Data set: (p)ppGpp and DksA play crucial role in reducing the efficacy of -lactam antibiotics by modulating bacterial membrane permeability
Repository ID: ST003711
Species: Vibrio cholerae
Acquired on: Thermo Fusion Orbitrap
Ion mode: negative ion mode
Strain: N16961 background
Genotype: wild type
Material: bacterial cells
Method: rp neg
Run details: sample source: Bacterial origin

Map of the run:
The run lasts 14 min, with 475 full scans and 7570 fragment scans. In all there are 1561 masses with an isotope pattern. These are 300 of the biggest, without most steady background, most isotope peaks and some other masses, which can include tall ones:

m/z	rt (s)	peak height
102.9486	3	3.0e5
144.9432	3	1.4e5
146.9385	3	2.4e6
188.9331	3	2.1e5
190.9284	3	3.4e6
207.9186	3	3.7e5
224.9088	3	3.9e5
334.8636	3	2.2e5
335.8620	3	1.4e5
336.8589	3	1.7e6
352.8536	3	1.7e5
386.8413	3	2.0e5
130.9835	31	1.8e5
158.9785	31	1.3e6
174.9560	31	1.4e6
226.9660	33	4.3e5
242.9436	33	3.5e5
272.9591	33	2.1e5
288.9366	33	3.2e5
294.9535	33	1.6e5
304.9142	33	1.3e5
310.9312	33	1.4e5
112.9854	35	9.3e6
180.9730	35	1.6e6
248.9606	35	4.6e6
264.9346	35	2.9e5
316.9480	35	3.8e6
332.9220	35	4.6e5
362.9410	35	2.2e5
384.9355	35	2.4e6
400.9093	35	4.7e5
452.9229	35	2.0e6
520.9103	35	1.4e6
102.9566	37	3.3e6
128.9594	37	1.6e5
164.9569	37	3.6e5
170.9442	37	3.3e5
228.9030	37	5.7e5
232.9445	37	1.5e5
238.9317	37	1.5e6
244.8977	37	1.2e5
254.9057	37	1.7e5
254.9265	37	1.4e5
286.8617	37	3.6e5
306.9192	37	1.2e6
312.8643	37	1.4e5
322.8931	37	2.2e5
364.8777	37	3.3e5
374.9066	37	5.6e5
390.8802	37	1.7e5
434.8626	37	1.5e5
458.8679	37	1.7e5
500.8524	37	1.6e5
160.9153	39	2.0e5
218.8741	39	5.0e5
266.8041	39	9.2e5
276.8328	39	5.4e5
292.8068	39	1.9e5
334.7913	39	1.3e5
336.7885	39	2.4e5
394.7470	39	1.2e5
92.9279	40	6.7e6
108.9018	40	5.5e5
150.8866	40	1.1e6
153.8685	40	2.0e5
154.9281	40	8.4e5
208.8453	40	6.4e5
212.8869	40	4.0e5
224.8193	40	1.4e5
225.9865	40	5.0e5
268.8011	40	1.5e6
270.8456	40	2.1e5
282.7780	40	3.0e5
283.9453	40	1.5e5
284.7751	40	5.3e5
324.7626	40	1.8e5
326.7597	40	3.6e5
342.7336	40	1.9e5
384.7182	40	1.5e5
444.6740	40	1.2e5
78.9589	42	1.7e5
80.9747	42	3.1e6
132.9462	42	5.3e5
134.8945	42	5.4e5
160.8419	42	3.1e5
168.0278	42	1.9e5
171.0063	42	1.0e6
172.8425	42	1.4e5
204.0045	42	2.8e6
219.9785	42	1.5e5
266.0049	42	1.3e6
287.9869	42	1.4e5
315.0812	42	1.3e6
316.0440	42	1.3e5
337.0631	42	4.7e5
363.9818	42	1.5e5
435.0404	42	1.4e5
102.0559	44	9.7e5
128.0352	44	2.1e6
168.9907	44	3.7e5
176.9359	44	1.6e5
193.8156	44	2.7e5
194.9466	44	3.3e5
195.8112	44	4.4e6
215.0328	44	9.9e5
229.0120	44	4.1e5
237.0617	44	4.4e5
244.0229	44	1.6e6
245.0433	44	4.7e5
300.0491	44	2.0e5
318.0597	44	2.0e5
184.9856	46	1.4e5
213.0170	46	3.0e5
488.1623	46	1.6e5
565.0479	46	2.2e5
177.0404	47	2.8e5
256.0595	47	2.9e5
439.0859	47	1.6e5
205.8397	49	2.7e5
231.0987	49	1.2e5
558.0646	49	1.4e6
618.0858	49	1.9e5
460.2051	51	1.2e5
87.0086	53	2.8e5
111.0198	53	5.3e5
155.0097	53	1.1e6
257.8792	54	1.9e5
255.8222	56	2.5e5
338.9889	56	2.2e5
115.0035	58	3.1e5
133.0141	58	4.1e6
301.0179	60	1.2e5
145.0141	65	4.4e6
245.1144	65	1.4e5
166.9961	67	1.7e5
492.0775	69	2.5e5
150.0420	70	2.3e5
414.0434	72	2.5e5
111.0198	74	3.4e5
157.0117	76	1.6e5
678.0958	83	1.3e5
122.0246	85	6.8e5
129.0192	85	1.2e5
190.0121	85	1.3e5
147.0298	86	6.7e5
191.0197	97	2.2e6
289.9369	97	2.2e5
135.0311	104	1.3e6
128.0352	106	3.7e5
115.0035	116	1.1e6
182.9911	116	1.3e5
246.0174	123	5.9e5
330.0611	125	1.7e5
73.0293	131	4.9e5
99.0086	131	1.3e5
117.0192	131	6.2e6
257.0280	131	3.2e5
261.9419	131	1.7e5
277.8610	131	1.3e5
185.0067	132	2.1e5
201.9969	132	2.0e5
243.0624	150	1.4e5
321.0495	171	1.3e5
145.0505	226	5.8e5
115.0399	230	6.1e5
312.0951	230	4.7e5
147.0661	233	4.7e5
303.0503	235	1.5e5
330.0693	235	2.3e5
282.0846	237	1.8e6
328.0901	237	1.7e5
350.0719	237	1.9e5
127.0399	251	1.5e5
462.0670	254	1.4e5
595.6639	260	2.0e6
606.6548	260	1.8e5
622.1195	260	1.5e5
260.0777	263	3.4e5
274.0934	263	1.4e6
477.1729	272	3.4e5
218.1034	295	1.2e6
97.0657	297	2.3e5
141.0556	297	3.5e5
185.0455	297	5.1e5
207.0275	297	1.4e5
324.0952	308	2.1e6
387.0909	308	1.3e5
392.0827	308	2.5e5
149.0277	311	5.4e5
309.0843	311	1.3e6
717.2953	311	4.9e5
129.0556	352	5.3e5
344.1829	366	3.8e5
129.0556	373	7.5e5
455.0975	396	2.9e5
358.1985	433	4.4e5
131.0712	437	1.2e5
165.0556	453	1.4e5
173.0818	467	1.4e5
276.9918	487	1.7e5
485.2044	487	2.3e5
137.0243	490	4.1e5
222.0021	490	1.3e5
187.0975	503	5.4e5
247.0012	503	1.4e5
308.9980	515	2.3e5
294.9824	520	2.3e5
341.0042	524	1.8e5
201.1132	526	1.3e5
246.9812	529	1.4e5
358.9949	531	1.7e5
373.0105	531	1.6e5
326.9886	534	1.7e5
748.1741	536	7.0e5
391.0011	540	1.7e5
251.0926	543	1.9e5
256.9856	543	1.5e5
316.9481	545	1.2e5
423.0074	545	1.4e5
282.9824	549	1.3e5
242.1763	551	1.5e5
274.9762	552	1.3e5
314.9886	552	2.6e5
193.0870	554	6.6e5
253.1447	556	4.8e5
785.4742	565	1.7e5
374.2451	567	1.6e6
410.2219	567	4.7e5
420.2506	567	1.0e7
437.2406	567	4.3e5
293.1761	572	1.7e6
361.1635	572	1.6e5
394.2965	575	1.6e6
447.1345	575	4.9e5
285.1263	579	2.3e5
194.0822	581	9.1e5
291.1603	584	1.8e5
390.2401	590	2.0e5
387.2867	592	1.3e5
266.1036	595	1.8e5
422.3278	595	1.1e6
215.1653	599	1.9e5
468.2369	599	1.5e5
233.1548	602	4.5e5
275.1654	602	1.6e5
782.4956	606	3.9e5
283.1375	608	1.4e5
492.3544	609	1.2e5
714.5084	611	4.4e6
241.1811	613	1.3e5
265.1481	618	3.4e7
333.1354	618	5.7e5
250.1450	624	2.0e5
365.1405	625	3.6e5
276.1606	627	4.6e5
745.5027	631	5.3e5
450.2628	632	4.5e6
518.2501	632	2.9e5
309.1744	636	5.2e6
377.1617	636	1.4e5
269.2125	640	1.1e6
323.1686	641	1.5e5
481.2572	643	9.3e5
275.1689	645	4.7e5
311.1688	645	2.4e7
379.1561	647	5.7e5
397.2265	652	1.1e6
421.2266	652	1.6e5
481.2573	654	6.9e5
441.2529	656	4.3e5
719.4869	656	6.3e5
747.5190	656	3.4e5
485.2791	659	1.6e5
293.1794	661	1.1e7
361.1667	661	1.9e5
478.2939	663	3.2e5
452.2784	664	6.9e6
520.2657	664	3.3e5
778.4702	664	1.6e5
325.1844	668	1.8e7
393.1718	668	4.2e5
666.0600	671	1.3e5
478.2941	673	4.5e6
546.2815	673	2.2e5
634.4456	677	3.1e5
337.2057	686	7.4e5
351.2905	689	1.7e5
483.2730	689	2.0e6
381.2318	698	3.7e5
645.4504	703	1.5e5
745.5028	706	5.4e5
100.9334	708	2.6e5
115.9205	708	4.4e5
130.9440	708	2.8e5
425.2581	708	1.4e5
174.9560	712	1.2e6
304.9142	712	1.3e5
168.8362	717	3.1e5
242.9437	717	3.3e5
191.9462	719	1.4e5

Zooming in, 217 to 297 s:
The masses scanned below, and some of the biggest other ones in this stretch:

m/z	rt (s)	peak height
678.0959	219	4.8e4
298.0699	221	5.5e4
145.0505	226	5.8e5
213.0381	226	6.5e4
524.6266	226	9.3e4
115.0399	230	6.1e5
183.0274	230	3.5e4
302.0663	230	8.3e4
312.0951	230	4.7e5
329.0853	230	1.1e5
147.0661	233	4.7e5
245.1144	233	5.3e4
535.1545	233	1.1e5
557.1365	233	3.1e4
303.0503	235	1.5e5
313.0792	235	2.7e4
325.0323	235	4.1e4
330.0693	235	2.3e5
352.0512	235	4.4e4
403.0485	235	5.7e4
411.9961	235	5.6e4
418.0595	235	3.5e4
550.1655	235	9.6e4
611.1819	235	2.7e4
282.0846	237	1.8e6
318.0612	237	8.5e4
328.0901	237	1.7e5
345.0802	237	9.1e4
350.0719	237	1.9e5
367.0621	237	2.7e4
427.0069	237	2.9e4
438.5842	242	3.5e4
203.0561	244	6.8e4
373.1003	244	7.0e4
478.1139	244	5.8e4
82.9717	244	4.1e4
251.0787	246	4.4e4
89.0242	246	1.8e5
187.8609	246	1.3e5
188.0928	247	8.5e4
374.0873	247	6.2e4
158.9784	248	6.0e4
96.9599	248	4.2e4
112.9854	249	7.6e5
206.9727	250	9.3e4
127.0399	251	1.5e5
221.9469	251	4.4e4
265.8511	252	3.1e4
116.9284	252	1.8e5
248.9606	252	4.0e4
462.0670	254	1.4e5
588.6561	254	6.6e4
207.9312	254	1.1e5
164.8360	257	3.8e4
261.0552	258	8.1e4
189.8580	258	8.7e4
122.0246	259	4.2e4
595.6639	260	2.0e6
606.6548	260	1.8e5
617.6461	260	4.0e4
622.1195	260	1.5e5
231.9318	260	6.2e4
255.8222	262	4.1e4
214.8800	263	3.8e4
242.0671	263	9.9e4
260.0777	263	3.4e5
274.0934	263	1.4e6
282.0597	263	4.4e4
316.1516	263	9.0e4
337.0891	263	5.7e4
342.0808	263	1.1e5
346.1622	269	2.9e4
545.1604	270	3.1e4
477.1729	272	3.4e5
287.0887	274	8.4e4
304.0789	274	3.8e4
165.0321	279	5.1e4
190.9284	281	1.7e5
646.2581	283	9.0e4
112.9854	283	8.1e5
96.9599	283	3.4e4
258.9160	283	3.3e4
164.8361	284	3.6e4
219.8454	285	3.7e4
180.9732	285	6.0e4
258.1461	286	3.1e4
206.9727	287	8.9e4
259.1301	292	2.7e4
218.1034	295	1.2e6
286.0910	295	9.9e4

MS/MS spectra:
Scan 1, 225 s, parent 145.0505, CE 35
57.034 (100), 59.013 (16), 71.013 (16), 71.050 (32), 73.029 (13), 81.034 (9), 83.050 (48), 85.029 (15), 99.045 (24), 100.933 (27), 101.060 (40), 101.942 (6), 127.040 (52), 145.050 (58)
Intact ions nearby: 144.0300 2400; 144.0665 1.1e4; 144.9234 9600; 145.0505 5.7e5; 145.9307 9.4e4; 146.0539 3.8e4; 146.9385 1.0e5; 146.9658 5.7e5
Level 3: related to the [M-H]- ion of 3-Hydroxyglutaric acid, O=C(O)CC(O)CC(=O)O, with +CH2 -O (-1.9793 Da). 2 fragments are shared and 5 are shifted. That gives C6H10O4 ([M-H]-). The scaffold is a hypothesis.
Assigned peaks:
- 57.034 = C3H5O-
- 59.013 = C2H3O2-
- 83.050 = C5H7O-
- 85.029 = C4H5O2-
- 99.045 = C5H7O2-
- 101.060 = C5H9O2-
- 127.040 = C6H7O3-
- 145.050 = C6H9O4- (precursor)

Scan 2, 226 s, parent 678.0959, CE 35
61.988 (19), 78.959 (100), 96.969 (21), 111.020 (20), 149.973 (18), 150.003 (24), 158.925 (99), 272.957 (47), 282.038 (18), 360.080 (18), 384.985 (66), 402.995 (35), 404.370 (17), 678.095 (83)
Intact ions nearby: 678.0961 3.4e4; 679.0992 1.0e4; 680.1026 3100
Composition C20H30N3O19P2-; not identified further. Confidence 1.00. Class: Pyrimidine nucleotides.
Assigned peaks:
- 78.959 = O3P-
- 96.969 = H2O4P-
- 111.020 = C4H3N2O2-
- 272.957 = C5H7O9P2-
- 282.038 = C8H13NO8P-
- 360.080 = C9H19N3O10P-
- 678.095 = C20H30N3O19P2- (precursor)

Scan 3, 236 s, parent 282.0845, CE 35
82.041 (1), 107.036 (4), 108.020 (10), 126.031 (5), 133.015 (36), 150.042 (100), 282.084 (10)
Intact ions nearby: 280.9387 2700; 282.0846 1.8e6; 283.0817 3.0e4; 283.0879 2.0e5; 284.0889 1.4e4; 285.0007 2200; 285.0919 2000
Guanosine, C10H13N5O5, [M-H]-, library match (level 2). SMILES c1(N)nc(=O)c2ncn(C3OC(CO)C(O)C3O)c2[nH]1. Belongs to Nucleosides, nucleotides, and analogues > Purine nucleosides.
Assigned peaks:
- 82.041 = C3H4N3-
- 107.036 = C4H3N4-
- 108.020 = C4H2N3O-
- 126.031 = C4H4N3O2-
- 150.042 = C5H4N5O- (*n1cnc2c(=O)nc(N)[nH]c21)
- 282.084 = C10H12N5O5- (precursor)

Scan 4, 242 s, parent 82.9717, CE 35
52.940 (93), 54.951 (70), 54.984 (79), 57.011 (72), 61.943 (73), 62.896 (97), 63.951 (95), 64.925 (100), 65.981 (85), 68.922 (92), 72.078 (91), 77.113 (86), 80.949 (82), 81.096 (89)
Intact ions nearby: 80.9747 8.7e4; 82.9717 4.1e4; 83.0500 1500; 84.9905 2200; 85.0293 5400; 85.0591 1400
Reads as inorganic or metal-containing ion. Confidence 0.65.

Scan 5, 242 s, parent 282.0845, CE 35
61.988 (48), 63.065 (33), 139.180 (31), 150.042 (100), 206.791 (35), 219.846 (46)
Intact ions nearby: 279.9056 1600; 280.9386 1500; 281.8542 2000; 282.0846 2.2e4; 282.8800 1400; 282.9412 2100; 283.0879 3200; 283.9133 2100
Composition C10H12N5O5-; not identified further. Confidence 0.98. Class: Purine nucleosides.
Assigned peaks:
- 150.042 = C5H4N5O-

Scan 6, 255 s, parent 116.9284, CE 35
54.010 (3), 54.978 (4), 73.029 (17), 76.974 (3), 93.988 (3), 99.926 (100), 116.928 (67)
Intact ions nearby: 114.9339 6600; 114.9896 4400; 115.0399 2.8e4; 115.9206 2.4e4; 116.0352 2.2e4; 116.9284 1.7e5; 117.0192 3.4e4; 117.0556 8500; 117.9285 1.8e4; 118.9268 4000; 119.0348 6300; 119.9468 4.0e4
Reads as inorganic or metal-containing ion. Confidence 0.65.

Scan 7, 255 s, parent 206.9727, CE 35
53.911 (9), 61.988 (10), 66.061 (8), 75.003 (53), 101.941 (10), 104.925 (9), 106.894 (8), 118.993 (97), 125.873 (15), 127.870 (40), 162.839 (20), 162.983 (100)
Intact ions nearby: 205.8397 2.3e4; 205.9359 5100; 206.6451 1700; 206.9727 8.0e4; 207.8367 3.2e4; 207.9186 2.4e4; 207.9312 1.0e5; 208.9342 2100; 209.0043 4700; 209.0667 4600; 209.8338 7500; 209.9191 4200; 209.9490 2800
Reads as inorganic or metal-containing ion. Confidence 0.80.

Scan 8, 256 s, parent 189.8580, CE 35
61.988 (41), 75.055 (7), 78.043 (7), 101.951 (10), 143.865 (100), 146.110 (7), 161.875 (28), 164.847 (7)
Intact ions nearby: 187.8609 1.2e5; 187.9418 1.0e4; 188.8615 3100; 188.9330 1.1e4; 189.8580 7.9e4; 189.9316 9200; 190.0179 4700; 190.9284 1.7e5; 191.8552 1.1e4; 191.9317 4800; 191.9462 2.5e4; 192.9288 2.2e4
Reads as inorganic or metal-containing ion. A better scan would help confirm this. Confidence 0.78.

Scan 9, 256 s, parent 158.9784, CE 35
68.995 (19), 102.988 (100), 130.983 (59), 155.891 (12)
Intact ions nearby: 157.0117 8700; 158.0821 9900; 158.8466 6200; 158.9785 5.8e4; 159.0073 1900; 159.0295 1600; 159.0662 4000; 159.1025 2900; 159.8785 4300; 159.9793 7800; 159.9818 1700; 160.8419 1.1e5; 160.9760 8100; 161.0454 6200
Probably not a sample metabolite as such: magnesium adduct ion, MgC3H3O6-. A better scan would help confirm this. Confidence 0.84.

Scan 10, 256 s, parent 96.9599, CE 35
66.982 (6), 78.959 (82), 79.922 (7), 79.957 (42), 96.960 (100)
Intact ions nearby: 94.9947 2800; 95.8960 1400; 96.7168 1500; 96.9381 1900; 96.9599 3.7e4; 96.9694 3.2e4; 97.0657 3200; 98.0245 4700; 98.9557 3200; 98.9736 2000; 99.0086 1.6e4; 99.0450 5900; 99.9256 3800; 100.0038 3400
Reads as inorganic or metal-containing ion. A better scan would help confirm this. Confidence 0.78. The spectrum may be mixed.

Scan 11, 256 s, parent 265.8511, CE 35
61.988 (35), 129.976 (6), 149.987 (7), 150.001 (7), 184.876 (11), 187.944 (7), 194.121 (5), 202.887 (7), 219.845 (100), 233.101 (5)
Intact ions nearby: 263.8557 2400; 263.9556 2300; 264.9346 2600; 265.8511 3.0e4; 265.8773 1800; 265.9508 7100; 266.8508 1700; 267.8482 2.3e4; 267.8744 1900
Reads as inorganic or metal-containing ion. Confidence 0.80.

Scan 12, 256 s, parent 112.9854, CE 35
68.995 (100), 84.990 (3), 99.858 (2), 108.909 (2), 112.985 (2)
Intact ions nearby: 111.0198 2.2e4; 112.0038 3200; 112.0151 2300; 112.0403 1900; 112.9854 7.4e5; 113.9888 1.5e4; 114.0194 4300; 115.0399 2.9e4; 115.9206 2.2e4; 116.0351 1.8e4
Tentatively Trifluoroacetic acid, O=C(O)C(F)(F)F (C2HF3O2, [M-H]-). Confidence 0.56.
Assigned peaks:
- 68.995 = CF3-
- 112.985 = C2F3O2- (precursor)
Ranked candidates for C2HF3O2 [M-H]-:
- Trifluoroacetic acid, O=C(O)C(F)(F)F, p=0.56
- not listed, p=0.44

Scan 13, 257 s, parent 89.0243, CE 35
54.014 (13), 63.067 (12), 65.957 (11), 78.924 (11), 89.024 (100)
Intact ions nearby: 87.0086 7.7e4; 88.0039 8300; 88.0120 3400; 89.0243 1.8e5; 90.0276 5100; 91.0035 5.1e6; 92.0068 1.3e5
Composition C3H5O3-; not identified further. A better scan would help confirm this.

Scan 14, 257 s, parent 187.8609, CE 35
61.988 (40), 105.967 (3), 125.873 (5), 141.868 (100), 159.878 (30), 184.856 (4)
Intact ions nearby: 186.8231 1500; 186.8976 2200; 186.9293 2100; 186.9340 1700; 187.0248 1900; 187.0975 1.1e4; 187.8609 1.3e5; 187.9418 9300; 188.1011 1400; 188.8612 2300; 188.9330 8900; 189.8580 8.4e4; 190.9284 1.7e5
Reads as inorganic or metal-containing ion. A better scan would help confirm this. Confidence 0.78.

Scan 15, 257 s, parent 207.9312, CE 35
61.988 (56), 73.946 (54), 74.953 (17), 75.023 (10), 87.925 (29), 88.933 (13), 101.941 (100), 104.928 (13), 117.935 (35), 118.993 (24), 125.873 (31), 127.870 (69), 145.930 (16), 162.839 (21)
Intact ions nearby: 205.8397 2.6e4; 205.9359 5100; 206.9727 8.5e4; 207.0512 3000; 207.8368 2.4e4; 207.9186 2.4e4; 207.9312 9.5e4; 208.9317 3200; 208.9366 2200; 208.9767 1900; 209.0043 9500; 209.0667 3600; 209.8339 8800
Reads as inorganic or metal-containing ion. Confidence 0.80.

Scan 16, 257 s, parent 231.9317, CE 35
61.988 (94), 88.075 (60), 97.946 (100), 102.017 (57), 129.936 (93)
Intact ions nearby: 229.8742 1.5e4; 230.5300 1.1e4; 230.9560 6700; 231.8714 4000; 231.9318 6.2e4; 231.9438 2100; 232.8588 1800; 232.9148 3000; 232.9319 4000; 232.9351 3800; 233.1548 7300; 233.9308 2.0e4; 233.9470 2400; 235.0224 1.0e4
Reads as inorganic or metal-containing ion. A better scan would help confirm this. Confidence 0.78.

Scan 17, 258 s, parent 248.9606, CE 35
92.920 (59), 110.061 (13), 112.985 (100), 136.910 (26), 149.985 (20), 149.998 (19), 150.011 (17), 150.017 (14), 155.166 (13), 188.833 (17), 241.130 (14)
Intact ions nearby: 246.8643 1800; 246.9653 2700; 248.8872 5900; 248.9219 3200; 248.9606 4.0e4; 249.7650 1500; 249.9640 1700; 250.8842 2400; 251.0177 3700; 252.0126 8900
Reads as inorganic or metal-containing ion. Confidence 0.80.

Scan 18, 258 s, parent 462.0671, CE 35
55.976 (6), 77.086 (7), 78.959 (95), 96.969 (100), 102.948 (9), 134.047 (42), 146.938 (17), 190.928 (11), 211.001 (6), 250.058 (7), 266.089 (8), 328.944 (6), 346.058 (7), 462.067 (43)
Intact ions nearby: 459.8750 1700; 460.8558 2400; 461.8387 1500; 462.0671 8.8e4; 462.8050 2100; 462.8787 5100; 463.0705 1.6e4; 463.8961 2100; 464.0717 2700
[M-H]- of C14H18N5O11P: N(6)-(1,2-dicarboxyethyl)-AMP, O=C(O)CC(Nc1ncnc2c1ncn2C1OC(COP(=O)(O)O)C(O)C1O)C(=O)O. Confidence 0.91. Class: Purine nucleotides.
Assigned peaks:
- 78.959 = O3P- metaphosphate
- 96.969 = H2O4P- dihydrogen phosphate
- 134.047 = C5H4N5- deprotonated adenine
- 211.001 = C5H8O7P- (*C1OC(COP(=O)(O)O)C(O)C1O)
- 250.058 = C9H8N5O4- (*n1cnc2c(NC(CC(=O)O)C(=O)O)ncnc21)
- 266.089 = C10H12N5O4-
- 462.067 = C14H17N5O11P- (precursor)
Ranked candidates for C14H18N5O11P [M-H]-:
- N(6)-(1,2-dicarboxyethyl)-AMP, O=C(O)CC(Nc1ncnc2c1ncn2C1OC(COP(=O)(O)O)C(O)C1O)C(=O)O, p=0.91
- not listed, p=0.09

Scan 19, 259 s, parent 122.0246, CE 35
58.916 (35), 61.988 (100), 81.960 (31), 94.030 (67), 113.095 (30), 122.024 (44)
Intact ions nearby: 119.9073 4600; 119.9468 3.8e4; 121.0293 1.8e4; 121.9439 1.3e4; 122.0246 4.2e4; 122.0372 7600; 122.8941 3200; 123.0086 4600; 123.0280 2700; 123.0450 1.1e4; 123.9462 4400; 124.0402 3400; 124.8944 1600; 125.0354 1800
Reads as inorganic or metal-containing ion. Confidence 0.65.

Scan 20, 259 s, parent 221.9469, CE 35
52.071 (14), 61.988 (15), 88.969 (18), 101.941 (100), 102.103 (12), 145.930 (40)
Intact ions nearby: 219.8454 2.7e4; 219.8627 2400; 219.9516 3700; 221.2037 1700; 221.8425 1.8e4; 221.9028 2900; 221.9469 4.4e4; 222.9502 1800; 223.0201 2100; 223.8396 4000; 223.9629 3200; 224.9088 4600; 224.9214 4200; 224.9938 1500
Reads as metal adduct ion. Confidence 0.60.

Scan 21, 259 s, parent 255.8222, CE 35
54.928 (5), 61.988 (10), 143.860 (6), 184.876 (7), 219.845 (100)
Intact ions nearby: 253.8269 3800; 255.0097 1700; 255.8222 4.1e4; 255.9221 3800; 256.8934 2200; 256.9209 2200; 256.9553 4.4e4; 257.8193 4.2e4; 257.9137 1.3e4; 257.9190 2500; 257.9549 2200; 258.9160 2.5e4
Reads as inorganic or metal-containing ion. A better scan would help confirm this. Confidence 0.78.

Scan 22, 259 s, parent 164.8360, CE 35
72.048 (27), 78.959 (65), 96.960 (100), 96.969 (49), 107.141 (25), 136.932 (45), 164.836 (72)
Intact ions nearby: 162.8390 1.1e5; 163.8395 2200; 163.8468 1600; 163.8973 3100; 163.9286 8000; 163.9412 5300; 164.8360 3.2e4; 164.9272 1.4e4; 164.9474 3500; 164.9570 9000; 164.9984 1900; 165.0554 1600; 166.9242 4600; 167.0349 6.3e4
Reads as inorganic or metal-containing ion. Confidence 0.80.

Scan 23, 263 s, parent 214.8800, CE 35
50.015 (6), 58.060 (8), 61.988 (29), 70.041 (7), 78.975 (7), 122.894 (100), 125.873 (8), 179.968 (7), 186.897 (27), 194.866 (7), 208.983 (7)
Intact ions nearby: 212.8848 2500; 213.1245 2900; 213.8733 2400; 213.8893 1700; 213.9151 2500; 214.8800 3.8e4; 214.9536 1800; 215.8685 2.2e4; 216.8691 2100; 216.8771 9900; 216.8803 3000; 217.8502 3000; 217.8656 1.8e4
Reads as inorganic or metal-containing ion. A better scan would help confirm this. Confidence 0.78.

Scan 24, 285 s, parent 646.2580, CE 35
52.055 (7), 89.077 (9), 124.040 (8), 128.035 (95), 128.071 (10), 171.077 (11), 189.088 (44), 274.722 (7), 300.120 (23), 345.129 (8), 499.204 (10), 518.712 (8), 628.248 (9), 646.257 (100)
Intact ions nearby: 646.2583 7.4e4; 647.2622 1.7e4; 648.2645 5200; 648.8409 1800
[M-H]- of C26H41N5O14; a weak lead is CC(=O)NC1C2OCC(O2)C(O)C1OC(C)C(=O)NC(C)C(=O)NC(CCC(=O)NC(CCCC(N)C(=O)O)C(=O)O)C(=O)O or something close to it. Confidence 0.52. Class: Carboxylic acids and derivatives.
Assigned peaks:
- 124.040 = C6H6NO2-
- 128.035 = C5H6NO3-
- 128.071 = C6H10NO2-
- 171.077 = C7H11N2O3-
- 189.088 = C7H13N2O4-
- 300.120 = C12H18N3O6-
- 628.248 = C26H38N5O13-
- 646.257 = C26H40N5O14- (precursor)

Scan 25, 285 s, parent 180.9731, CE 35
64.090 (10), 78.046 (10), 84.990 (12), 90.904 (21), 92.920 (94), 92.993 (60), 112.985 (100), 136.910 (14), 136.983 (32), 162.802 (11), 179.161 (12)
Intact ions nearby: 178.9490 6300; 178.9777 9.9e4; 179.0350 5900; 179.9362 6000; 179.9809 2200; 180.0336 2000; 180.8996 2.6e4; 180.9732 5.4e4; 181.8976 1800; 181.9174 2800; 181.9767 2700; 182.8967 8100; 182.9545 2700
[M-H+HCOONa]- of C2HF3O2, probably Trifluoroacetic acid, O=C(O)C(F)(F)F. Confidence 0.75. Class: Carboxylic acids and derivatives. Another ion of the same compound would help confirm this.
Assigned peaks:
- 84.990 = CF3O-
- 112.985 = C2F3O2-
- 136.983 = C2HF3NaO2-

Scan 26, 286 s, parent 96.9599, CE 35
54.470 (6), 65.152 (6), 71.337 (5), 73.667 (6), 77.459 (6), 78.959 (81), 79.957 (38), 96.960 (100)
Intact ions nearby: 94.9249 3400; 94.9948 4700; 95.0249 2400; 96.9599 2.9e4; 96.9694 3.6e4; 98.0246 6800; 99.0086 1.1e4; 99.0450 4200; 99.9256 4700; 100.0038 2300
Reads as inorganic or metal-containing ion. A better scan would help confirm this. Confidence 0.78. The spectrum may be mixed.

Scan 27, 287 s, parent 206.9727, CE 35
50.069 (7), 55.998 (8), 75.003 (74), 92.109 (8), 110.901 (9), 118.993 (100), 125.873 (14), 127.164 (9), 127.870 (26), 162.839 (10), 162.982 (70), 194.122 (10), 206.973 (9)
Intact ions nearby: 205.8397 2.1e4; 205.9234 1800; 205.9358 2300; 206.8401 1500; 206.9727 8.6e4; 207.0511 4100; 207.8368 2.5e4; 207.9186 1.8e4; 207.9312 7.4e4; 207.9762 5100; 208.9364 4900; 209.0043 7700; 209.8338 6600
Reads as inorganic or metal-containing ion. Confidence 0.80.

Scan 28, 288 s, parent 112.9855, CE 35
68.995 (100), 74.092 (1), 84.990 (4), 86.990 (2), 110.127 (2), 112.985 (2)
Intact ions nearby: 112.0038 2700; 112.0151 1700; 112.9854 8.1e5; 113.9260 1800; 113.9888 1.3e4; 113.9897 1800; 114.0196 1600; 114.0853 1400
[M-H]- of C2HF3O2, probably Trifluoroacetic acid, O=C(O)C(F)(F)F. A better scan would help confirm this. Confidence 0.77.
Assigned peaks:
- 68.995 = CF3-
- 112.985 = C2F3O2- (precursor)
Ranked candidates for C2HF3O2 [M-H]-:
- Trifluoroacetic acid, O=C(O)C(F)(F)F, p=0.77
- not listed, p=0.23

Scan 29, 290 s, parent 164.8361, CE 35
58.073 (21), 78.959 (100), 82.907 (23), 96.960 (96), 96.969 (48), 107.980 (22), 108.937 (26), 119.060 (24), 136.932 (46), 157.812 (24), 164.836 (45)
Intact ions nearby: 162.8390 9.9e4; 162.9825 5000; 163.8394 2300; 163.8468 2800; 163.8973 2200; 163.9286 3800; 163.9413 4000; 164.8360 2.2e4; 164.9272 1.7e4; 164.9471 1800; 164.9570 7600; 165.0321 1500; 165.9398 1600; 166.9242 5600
Reads as inorganic or metal-containing ion. Confidence 0.80. The spectrum may be mixed.

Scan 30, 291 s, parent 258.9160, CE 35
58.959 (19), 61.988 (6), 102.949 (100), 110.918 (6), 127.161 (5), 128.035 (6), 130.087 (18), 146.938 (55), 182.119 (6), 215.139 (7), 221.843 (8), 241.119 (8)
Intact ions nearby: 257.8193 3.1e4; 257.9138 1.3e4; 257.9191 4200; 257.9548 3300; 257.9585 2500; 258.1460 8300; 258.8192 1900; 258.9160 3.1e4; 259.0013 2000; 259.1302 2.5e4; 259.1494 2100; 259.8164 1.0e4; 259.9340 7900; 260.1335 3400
Reads as inorganic or metal-containing ion. Confidence 0.80. The spectrum may be mixed.

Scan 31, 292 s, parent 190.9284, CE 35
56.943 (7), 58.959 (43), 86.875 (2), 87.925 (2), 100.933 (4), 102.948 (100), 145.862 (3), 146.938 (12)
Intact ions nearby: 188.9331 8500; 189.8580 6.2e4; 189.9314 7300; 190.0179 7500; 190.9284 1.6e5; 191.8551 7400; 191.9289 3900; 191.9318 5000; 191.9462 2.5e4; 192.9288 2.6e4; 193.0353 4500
Reads as inorganic or metal-containing ion. Confidence 0.80.

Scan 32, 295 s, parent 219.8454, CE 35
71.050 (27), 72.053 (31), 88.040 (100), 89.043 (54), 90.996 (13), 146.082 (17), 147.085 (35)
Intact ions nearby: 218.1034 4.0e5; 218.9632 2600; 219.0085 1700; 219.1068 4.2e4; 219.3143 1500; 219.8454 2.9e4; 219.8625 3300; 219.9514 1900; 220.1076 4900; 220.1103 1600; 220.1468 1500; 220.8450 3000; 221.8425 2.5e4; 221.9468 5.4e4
Unknown. The spectrum may be mixed.

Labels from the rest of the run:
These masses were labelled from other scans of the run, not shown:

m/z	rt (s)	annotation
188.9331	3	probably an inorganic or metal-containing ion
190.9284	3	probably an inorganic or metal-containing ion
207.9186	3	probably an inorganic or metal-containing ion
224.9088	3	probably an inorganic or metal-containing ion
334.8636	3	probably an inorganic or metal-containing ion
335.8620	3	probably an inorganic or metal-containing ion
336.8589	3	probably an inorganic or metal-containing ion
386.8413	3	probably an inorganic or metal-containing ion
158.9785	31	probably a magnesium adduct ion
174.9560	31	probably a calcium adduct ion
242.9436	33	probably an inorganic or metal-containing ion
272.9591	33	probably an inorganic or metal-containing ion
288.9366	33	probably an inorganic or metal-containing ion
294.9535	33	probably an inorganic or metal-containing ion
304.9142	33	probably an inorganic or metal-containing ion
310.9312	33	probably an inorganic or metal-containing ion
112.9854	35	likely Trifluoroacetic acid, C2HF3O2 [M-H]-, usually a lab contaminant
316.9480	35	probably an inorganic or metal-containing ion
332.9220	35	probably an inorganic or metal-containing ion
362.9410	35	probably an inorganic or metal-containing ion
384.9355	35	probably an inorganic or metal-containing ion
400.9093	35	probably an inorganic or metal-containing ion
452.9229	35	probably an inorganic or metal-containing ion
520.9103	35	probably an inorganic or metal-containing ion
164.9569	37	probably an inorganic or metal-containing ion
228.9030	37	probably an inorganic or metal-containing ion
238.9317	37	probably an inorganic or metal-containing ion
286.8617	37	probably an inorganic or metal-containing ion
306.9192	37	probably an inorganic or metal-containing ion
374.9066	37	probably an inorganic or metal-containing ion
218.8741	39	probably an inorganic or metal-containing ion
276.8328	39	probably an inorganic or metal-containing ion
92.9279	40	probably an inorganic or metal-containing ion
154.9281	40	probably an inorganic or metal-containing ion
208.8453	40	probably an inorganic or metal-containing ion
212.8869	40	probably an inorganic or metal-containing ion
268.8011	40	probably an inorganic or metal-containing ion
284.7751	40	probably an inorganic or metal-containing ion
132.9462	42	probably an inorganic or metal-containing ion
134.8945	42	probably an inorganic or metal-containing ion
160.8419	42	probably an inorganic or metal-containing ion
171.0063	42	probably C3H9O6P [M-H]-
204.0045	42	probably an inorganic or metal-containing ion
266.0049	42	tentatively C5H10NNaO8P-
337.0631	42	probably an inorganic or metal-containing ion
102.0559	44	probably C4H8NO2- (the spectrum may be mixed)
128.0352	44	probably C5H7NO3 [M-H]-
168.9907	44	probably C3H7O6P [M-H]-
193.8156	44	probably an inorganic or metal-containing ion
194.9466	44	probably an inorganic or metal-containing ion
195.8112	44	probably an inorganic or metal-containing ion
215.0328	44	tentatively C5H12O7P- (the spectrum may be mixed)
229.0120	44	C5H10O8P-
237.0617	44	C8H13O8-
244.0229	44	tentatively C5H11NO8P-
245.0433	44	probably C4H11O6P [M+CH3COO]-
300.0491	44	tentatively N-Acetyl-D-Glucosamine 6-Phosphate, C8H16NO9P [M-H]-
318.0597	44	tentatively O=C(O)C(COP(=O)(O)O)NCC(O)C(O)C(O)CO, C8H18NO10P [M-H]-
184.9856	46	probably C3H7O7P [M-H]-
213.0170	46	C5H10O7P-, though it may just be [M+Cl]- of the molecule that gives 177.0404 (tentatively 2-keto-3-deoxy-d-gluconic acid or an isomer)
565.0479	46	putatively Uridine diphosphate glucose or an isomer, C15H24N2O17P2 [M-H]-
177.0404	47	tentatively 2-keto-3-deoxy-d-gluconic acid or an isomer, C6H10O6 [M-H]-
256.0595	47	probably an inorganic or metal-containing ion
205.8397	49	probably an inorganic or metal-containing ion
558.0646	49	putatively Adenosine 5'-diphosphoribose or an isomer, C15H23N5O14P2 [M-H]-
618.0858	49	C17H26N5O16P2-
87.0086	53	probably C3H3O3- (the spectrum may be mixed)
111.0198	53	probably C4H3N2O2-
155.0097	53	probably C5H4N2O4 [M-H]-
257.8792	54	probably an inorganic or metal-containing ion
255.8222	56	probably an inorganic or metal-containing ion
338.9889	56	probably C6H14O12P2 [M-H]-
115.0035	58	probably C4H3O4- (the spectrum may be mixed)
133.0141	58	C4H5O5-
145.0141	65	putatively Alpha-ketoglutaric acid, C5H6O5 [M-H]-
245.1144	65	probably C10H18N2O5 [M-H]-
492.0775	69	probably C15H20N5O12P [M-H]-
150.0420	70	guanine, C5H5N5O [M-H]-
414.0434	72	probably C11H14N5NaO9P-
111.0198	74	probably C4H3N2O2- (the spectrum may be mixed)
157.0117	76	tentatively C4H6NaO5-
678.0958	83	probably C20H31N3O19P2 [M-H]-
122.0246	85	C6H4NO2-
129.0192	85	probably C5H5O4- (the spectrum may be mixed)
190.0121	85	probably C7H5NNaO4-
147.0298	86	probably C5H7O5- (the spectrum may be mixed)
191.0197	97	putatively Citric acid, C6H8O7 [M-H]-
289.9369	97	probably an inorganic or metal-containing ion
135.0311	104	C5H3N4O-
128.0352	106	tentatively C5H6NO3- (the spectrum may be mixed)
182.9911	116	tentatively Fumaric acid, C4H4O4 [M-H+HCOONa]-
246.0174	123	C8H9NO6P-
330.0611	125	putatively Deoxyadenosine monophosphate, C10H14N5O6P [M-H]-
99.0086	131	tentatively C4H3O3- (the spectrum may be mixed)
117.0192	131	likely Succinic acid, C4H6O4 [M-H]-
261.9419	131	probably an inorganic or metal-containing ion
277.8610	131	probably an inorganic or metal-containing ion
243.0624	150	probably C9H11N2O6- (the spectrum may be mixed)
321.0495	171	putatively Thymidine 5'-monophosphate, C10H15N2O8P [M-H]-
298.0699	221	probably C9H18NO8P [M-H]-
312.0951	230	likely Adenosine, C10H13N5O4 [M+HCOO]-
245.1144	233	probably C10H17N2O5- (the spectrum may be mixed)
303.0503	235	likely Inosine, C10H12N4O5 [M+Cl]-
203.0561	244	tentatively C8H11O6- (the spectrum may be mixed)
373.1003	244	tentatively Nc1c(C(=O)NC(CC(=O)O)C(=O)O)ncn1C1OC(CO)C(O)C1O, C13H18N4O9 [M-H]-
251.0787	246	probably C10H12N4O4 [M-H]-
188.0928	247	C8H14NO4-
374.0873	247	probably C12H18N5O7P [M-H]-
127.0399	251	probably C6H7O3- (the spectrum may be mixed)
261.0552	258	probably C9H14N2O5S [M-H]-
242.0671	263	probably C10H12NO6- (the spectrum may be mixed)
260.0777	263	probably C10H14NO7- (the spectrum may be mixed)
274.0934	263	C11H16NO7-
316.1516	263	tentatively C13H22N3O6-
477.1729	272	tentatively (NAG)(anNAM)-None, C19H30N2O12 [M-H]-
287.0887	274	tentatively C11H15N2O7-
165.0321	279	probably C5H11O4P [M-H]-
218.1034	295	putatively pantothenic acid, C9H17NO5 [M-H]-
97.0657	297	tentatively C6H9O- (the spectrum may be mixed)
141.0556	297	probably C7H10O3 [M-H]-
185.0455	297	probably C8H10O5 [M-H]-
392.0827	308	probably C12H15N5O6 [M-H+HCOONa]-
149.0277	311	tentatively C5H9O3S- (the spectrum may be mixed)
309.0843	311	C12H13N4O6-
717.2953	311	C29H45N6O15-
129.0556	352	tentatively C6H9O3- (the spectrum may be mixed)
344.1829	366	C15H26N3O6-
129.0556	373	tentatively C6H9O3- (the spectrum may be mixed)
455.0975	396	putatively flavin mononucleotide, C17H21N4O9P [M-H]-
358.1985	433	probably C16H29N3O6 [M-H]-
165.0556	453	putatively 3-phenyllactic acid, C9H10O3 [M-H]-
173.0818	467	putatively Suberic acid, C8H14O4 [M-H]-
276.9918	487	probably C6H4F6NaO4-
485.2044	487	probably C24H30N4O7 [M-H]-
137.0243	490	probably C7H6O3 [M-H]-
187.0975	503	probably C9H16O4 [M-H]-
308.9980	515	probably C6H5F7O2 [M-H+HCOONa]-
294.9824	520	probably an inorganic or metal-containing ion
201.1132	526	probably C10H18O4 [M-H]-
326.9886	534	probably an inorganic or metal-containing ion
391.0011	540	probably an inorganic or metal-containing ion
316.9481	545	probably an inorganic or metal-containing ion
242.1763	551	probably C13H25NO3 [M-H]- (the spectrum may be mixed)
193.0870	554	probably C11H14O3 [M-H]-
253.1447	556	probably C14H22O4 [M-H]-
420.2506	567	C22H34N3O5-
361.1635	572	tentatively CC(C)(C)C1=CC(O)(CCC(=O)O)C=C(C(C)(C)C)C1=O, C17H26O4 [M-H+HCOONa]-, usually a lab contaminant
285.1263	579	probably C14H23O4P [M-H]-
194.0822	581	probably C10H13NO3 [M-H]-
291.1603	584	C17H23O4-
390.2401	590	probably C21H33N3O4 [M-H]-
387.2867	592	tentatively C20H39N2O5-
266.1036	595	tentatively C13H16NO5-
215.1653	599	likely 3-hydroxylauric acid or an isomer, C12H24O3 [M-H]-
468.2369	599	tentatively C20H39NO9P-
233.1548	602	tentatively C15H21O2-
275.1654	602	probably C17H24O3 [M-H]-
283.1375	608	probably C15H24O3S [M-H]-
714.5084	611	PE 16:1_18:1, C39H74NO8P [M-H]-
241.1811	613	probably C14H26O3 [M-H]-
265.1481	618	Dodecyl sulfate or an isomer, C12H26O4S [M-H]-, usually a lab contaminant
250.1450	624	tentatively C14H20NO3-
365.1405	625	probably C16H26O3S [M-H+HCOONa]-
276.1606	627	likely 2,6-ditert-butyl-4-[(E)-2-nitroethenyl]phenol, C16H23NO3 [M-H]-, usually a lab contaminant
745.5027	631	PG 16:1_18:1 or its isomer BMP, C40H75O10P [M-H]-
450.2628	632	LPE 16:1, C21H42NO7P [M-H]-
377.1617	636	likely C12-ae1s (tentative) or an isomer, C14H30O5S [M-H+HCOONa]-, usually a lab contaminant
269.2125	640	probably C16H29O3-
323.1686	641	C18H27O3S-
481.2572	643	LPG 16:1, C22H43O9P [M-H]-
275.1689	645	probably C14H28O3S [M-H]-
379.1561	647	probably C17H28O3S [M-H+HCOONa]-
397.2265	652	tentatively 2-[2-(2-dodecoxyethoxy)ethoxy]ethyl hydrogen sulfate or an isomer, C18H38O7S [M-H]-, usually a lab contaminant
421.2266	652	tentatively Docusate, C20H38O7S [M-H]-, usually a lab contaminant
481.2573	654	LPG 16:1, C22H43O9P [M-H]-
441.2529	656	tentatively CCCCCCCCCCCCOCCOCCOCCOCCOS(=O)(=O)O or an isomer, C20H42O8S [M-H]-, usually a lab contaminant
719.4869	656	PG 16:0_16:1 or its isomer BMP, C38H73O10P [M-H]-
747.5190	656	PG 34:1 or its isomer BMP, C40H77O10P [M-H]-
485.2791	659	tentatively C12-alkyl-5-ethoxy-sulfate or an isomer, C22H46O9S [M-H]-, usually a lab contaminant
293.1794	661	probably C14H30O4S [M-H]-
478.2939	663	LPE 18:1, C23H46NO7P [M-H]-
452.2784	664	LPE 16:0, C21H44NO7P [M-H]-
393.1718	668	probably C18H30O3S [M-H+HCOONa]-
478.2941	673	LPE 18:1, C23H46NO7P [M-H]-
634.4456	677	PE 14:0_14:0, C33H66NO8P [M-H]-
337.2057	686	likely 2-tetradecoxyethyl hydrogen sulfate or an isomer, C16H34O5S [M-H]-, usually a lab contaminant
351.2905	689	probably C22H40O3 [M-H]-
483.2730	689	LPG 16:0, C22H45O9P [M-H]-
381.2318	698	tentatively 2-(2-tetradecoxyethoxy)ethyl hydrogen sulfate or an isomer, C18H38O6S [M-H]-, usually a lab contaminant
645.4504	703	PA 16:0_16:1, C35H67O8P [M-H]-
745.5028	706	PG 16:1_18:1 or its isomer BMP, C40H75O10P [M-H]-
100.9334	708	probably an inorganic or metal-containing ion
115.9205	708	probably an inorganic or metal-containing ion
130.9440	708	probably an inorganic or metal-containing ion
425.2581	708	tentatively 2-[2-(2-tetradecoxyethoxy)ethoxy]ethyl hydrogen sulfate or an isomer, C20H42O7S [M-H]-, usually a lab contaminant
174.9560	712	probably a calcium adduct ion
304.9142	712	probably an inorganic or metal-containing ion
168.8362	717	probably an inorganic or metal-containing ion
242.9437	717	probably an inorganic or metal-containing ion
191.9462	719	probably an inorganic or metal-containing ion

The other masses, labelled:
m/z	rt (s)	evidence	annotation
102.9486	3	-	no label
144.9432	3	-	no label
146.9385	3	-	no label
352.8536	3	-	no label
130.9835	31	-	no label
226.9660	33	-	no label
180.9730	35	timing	probably [M-H+HCOONa]- of the molecule that gives 112.9854 (likely Trifluoroacetic acid), usually a lab contaminant
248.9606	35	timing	probably [2M+Na-2H]- of the molecule that gives 112.9854 (likely Trifluoroacetic acid), usually a lab contaminant
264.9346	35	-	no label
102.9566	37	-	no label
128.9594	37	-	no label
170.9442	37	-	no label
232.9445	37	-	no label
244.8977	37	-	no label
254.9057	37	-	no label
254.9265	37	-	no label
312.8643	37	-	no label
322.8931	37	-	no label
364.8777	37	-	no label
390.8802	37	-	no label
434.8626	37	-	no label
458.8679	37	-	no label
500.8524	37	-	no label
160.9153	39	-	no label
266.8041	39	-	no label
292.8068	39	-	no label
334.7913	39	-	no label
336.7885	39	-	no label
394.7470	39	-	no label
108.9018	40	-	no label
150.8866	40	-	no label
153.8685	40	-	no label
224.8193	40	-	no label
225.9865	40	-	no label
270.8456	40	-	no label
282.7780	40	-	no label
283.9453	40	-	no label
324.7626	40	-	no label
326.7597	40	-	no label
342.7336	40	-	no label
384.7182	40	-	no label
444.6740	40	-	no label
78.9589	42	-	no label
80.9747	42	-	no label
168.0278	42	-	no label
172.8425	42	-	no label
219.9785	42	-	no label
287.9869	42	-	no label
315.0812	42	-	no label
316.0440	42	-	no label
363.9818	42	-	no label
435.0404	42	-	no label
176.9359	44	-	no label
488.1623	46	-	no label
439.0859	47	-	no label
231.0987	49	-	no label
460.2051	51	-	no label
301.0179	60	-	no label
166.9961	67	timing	probably [M+Na-2H]- of the molecule that gives 145.0141 (putatively Alpha-ketoglutaric acid)
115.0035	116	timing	probably [M-H]- of the molecule that gives 182.9911 (tentatively Fumaric acid)
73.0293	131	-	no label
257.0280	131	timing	probably [2M+Na-2H]- of the molecule that gives 117.0192 (likely Succinic acid)
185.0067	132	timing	probably [M-H+HCOONa]- of the molecule that gives 117.0192 (likely Succinic acid)
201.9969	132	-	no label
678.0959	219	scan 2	C20H30N3O19P2-
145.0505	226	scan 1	probably C6H10O4 [M-H]-
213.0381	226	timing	probably [M-H+HCOONa]- of the molecule that gives 145.0505 (C6H10O4)
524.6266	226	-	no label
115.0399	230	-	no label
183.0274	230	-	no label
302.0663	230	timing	probably [M+Cl]- of the molecule that gives 312.0951 (likely Adenosine)
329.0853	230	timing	probably [M+NO3]- of the molecule that gives 312.0951 (likely Adenosine)
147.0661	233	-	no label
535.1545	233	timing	probably [2M-H]- of the molecule that gives 303.0503 (likely Inosine)
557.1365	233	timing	probably [2M+Na-2H]- of the molecule that gives 303.0503 (likely Inosine)
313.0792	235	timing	probably [M+HCOO]- of the molecule that gives 303.0503 (likely Inosine)
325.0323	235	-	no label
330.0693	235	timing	probably [M+NO3]- of the molecule that gives 303.0503 (likely Inosine)
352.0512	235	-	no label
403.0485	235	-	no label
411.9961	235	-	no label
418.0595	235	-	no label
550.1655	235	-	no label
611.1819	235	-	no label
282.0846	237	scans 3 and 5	putatively Guanosine, C10H13N5O5 [M-H]-
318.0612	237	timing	probably [M+Cl]- of the molecule that gives 282.0846 (putatively Guanosine)
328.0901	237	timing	probably [M+HCOO]- of the molecule that gives 282.0846 (putatively Guanosine)
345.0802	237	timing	probably [M+NO3]- of the molecule that gives 282.0846 (putatively Guanosine)
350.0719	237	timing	probably [M-H+HCOONa]- of the molecule that gives 282.0846 (putatively Guanosine)
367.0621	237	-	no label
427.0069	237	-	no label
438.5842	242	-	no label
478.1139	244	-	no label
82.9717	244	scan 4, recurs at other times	probably an inorganic or metal-containing ion (perhaps background, or a peak's tail)
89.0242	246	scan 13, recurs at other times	probably C3H5O3- (perhaps background, or a peak's tail)
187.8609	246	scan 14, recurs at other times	probably an inorganic or metal-containing ion (perhaps background, or a peak's tail)
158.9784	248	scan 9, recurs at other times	probably a magnesium adduct ion (perhaps background, or a peak's tail)
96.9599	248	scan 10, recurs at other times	probably an inorganic or metal-containing ion (perhaps background, or a peak's tail)
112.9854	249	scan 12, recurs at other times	tentatively Trifluoroacetic acid, C2HF3O2 [M-H]-, usually a lab contaminant (perhaps background, or a peak's tail)
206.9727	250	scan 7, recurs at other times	probably an inorganic or metal-containing ion (perhaps background, or a peak's tail)
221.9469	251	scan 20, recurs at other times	probably a metal adduct ion (perhaps background, or a peak's tail)
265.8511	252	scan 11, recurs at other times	probably an inorganic or metal-containing ion (perhaps background, or a peak's tail)
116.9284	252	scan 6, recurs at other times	probably an inorganic or metal-containing ion (perhaps background, or a peak's tail)
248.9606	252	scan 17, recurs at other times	probably an inorganic or metal-containing ion (perhaps background, or a peak's tail)
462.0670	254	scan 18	N(6)-(1,2-dicarboxyethyl)-AMP, C14H18N5O11P [M-H]-
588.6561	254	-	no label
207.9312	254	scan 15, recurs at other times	probably an inorganic or metal-containing ion (perhaps background, or a peak's tail)
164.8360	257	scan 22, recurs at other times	probably an inorganic or metal-containing ion (perhaps background, or a peak's tail)
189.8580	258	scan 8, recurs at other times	probably an inorganic or metal-containing ion (perhaps background, or a peak's tail)
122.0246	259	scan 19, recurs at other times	probably an inorganic or metal-containing ion (perhaps background, or a peak's tail)
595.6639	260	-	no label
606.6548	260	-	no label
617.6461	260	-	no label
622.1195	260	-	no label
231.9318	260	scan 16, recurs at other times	probably an inorganic or metal-containing ion (perhaps background, or a peak's tail)
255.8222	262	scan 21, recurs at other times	probably an inorganic or metal-containing ion (perhaps background, or a peak's tail)
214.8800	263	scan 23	probably an inorganic or metal-containing ion
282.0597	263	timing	probably [M+Na-2H]- of the molecule that gives 260.0777 (C10H15NO7)
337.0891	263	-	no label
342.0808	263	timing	probably [M-H+CH3COONa]- of the molecule that gives 260.0777 (C10H15NO7)
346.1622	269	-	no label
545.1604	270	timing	probably [M-H+HCOONa]- of the molecule that gives 477.1729 (tentatively (NAG)(anNAM)-None)
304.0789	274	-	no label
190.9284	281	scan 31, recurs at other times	probably an inorganic or metal-containing ion (perhaps background, or a peak's tail)
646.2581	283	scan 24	tentatively CC(=O)NC1C2OCC(O2)C(O)C1OC(C)C(=O)NC(C)C(=O)NC(CCC(=O)NC(CCCC(N)C(=O)O)C(=O)O)C(=O)O or an isomer, C26H41N5O14 [M-H]-
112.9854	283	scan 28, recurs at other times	likely Trifluoroacetic acid, C2HF3O2 [M-H]-, usually a lab contaminant (perhaps background, or a peak's tail)
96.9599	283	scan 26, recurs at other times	probably an inorganic or metal-containing ion (perhaps background, or a peak's tail)
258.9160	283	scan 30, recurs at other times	probably an inorganic or metal-containing ion (perhaps background, or a peak's tail)
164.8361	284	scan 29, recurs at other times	probably an inorganic or metal-containing ion (perhaps background, or a peak's tail)
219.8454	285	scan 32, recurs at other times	no label (perhaps background, or a peak's tail)
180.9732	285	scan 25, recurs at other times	likely Trifluoroacetic acid, C2HF3O2 [M-H+HCOONa]-, usually a lab contaminant (perhaps background, or a peak's tail)
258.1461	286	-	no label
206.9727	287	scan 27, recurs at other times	probably an inorganic or metal-containing ion (perhaps background, or a peak's tail)
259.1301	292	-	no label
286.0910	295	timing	probably [M-H+HCOONa]- of the molecule that gives 218.1034 (putatively pantothenic acid)
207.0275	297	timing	probably [M+Na-2H]- of the molecule that gives 185.0455 (C8H10O5)
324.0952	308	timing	probably [M-H]- of the molecule that gives 392.0827 (C12H15N5O6)
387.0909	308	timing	probably [M+NO3]- of the molecule that gives 392.0827 (C12H15N5O6)
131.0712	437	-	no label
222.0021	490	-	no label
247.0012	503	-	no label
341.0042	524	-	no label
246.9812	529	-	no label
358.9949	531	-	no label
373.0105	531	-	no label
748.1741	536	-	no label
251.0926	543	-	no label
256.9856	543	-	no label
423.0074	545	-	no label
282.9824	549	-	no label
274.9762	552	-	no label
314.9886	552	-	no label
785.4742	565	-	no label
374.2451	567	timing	probably [M-H]- of the molecule that gives 420.2506 (C21H33N3O3)
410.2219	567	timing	probably [M+Cl]- of the molecule that gives 420.2506 (C21H33N3O3)
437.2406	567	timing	probably [M+NO3]- of the molecule that gives 420.2506 (C21H33N3O3)
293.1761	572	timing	probably [M-H]- of the molecule that gives 361.1635 (tentatively CC(C)(C)C1=CC(O)(CCC(=O)O)C=C(C(C)(C)C)C1=O), usually a lab contaminant
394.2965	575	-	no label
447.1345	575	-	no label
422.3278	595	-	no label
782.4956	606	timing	probably [M-H+HCOONa]- of the molecule that gives 714.5084 (PE 16:1_18:1)
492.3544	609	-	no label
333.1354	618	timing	probably [M-H+HCOONa]- of the molecule that gives 265.1481 (Dodecyl sulfate or an isomer), usually a lab contaminant
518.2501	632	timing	probably [M-H+HCOONa]- of the molecule that gives 450.2628 (LPE 16:1)
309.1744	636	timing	probably [M-H]- of the molecule that gives 377.1617 (likely C12-ae1s (tentative) or an isomer), usually a lab contaminant
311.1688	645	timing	probably [M-H]- of the molecule that gives 379.1561 (C17H28O3S)
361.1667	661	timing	probably [M-H+HCOONa]- of the molecule that gives 293.1794 (C14H30O4S)
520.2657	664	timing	probably [M-H+HCOONa]- of the molecule that gives 452.2784 (LPE 16:0)
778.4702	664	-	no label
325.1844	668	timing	probably [M-H]- of the molecule that gives 393.1718 (C18H30O3S)
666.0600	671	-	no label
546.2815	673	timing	probably [M-H+HCOONa]- of the molecule that gives 478.2941 (LPE 18:1)

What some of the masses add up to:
- At 35 s, 3 masses probably come from one molecule, likely Trifluoroacetic acid (C2HF3O2), usually a lab contaminant: 112.9854 [M-H]-, 180.9730 [M-H+HCOONa]- and 248.9606 [2M+Na-2H]-.
- At 65 s, 2 masses probably come from one molecule, putatively Alpha-ketoglutaric acid (C5H6O5): 145.0141 [M-H]- and 166.9961 [M+Na-2H]-.
- At 116 s, 2 masses probably come from one molecule, tentatively Fumaric acid (C4H4O4): 182.9911 [M-H+HCOONa]- and 115.0035 [M-H]-.
- At 131 s, 3 masses probably come from one molecule, likely Succinic acid (C4H6O4): 117.0192 [M-H]-, 185.0067 [M-H+HCOONa]- and 257.0280 [2M+Na-2H]-.
- At 226 s, 2 masses probably come from one molecule, C6H10O4: 145.0505 [M-H]- and 213.0381 [M-H+HCOONa]-.
- At 230 s, 3 masses probably come from one molecule, likely Adenosine (C10H13N5O4): 312.0951 [M+HCOO]-, 302.0663 [M+Cl]- and 329.0853 [M+NO3]-.
- At 235 s, 5 masses probably come from one molecule, likely Inosine (C10H12N4O5): 303.0503 [M+Cl]-, 313.0792 [M+HCOO]-, 330.0693 [M+NO3]-, 535.1545 [2M-H]- and 557.1365 [2M+Na-2H]-.
- At 237 s, 5 masses probably come from one molecule, putatively Guanosine (C10H13N5O5): 282.0846 [M-H]-, 328.0901 [M+HCOO]-, 318.0612 [M+Cl]-, 345.0802 [M+NO3]- and 350.0719 [M-H+HCOONa]-.
- At 263 s, 3 masses probably come from one molecule, C10H15NO7: 260.0777 [M-H]-, 282.0597 [M+Na-2H]- and 342.0808 [M-H+CH3COONa]-.
- At 272 s, 2 masses probably come from one molecule, tentatively (NAG)(anNAM)-None (C19H30N2O12): 477.1729 [M-H]- and 545.1604 [M-H+HCOONa]-.
- At 295 s, 2 masses probably come from one molecule, putatively pantothenic acid (C9H17NO5): 218.1034 [M-H]- and 286.0910 [M-H+HCOONa]-.
- At 297 s, 2 masses probably come from one molecule, C8H10O5: 185.0455 [M-H]- and 207.0275 [M+Na-2H]-.
- At 308 s, 3 masses probably come from one molecule, C12H15N5O6: 392.0827 [M-H+HCOONa]-, 324.0952 [M-H]- and 387.0909 [M+NO3]-.
- At 567 s, 4 masses probably come from one molecule, C21H33N3O3: 420.2506 [M+HCOO]-, 374.2451 [M-H]-, 410.2219 [M+Cl]- and 437.2406 [M+NO3]-.
- At 572 s, 2 masses probably come from one molecule, tentatively CC(C)(C)C1=CC(O)(CCC(=O)O)C=C(C(C)(C)C)C1=O (C17H26O4), usually a lab contaminant: 361.1635 [M-H+HCOONa]- and 293.1761 [M-H]-.
- At 611 s, 2 masses probably come from one molecule, PE 16:1_18:1 (C39H74NO8P): 714.5084 [M-H]- and 782.4956 [M-H+HCOONa]-.
- At 618 s, 2 masses probably come from one molecule, Dodecyl sulfate or an isomer (C12H26O4S), usually a lab contaminant: 265.1481 [M-H]- and 333.1354 [M-H+HCOONa]-.
- At 632 s, 2 masses probably come from one molecule, LPE 16:1 (C21H42NO7P): 450.2628 [M-H]- and 518.2501 [M-H+HCOONa]-.
- At 636 s, 2 masses probably come from one molecule, likely C12-ae1s (tentative) or an isomer (C14H30O5S), usually a lab contaminant: 377.1617 [M-H+HCOONa]- and 309.1744 [M-H]-.
- At 647 s, 2 masses probably come from one molecule, C17H28O3S: 379.1561 [M-H+HCOONa]- and 311.1688 [M-H]-.
- At 661 s, 2 masses probably come from one molecule, C14H30O4S: 293.1794 [M-H]- and 361.1667 [M-H+HCOONa]-.
- At 664 s, 2 masses probably come from one molecule, LPE 16:0 (C21H44NO7P): 452.2784 [M-H]- and 520.2657 [M-H+HCOONa]-.
- At 668 s, 2 masses probably come from one molecule, C18H30O3S: 393.1718 [M-H+HCOONa]- and 325.1844 [M-H]-.
- At 673 s, 2 masses probably come from one molecule, LPE 18:1 (C23H46NO7P): 478.2941 [M-H]- and 546.2815 [M-H+HCOONa]-.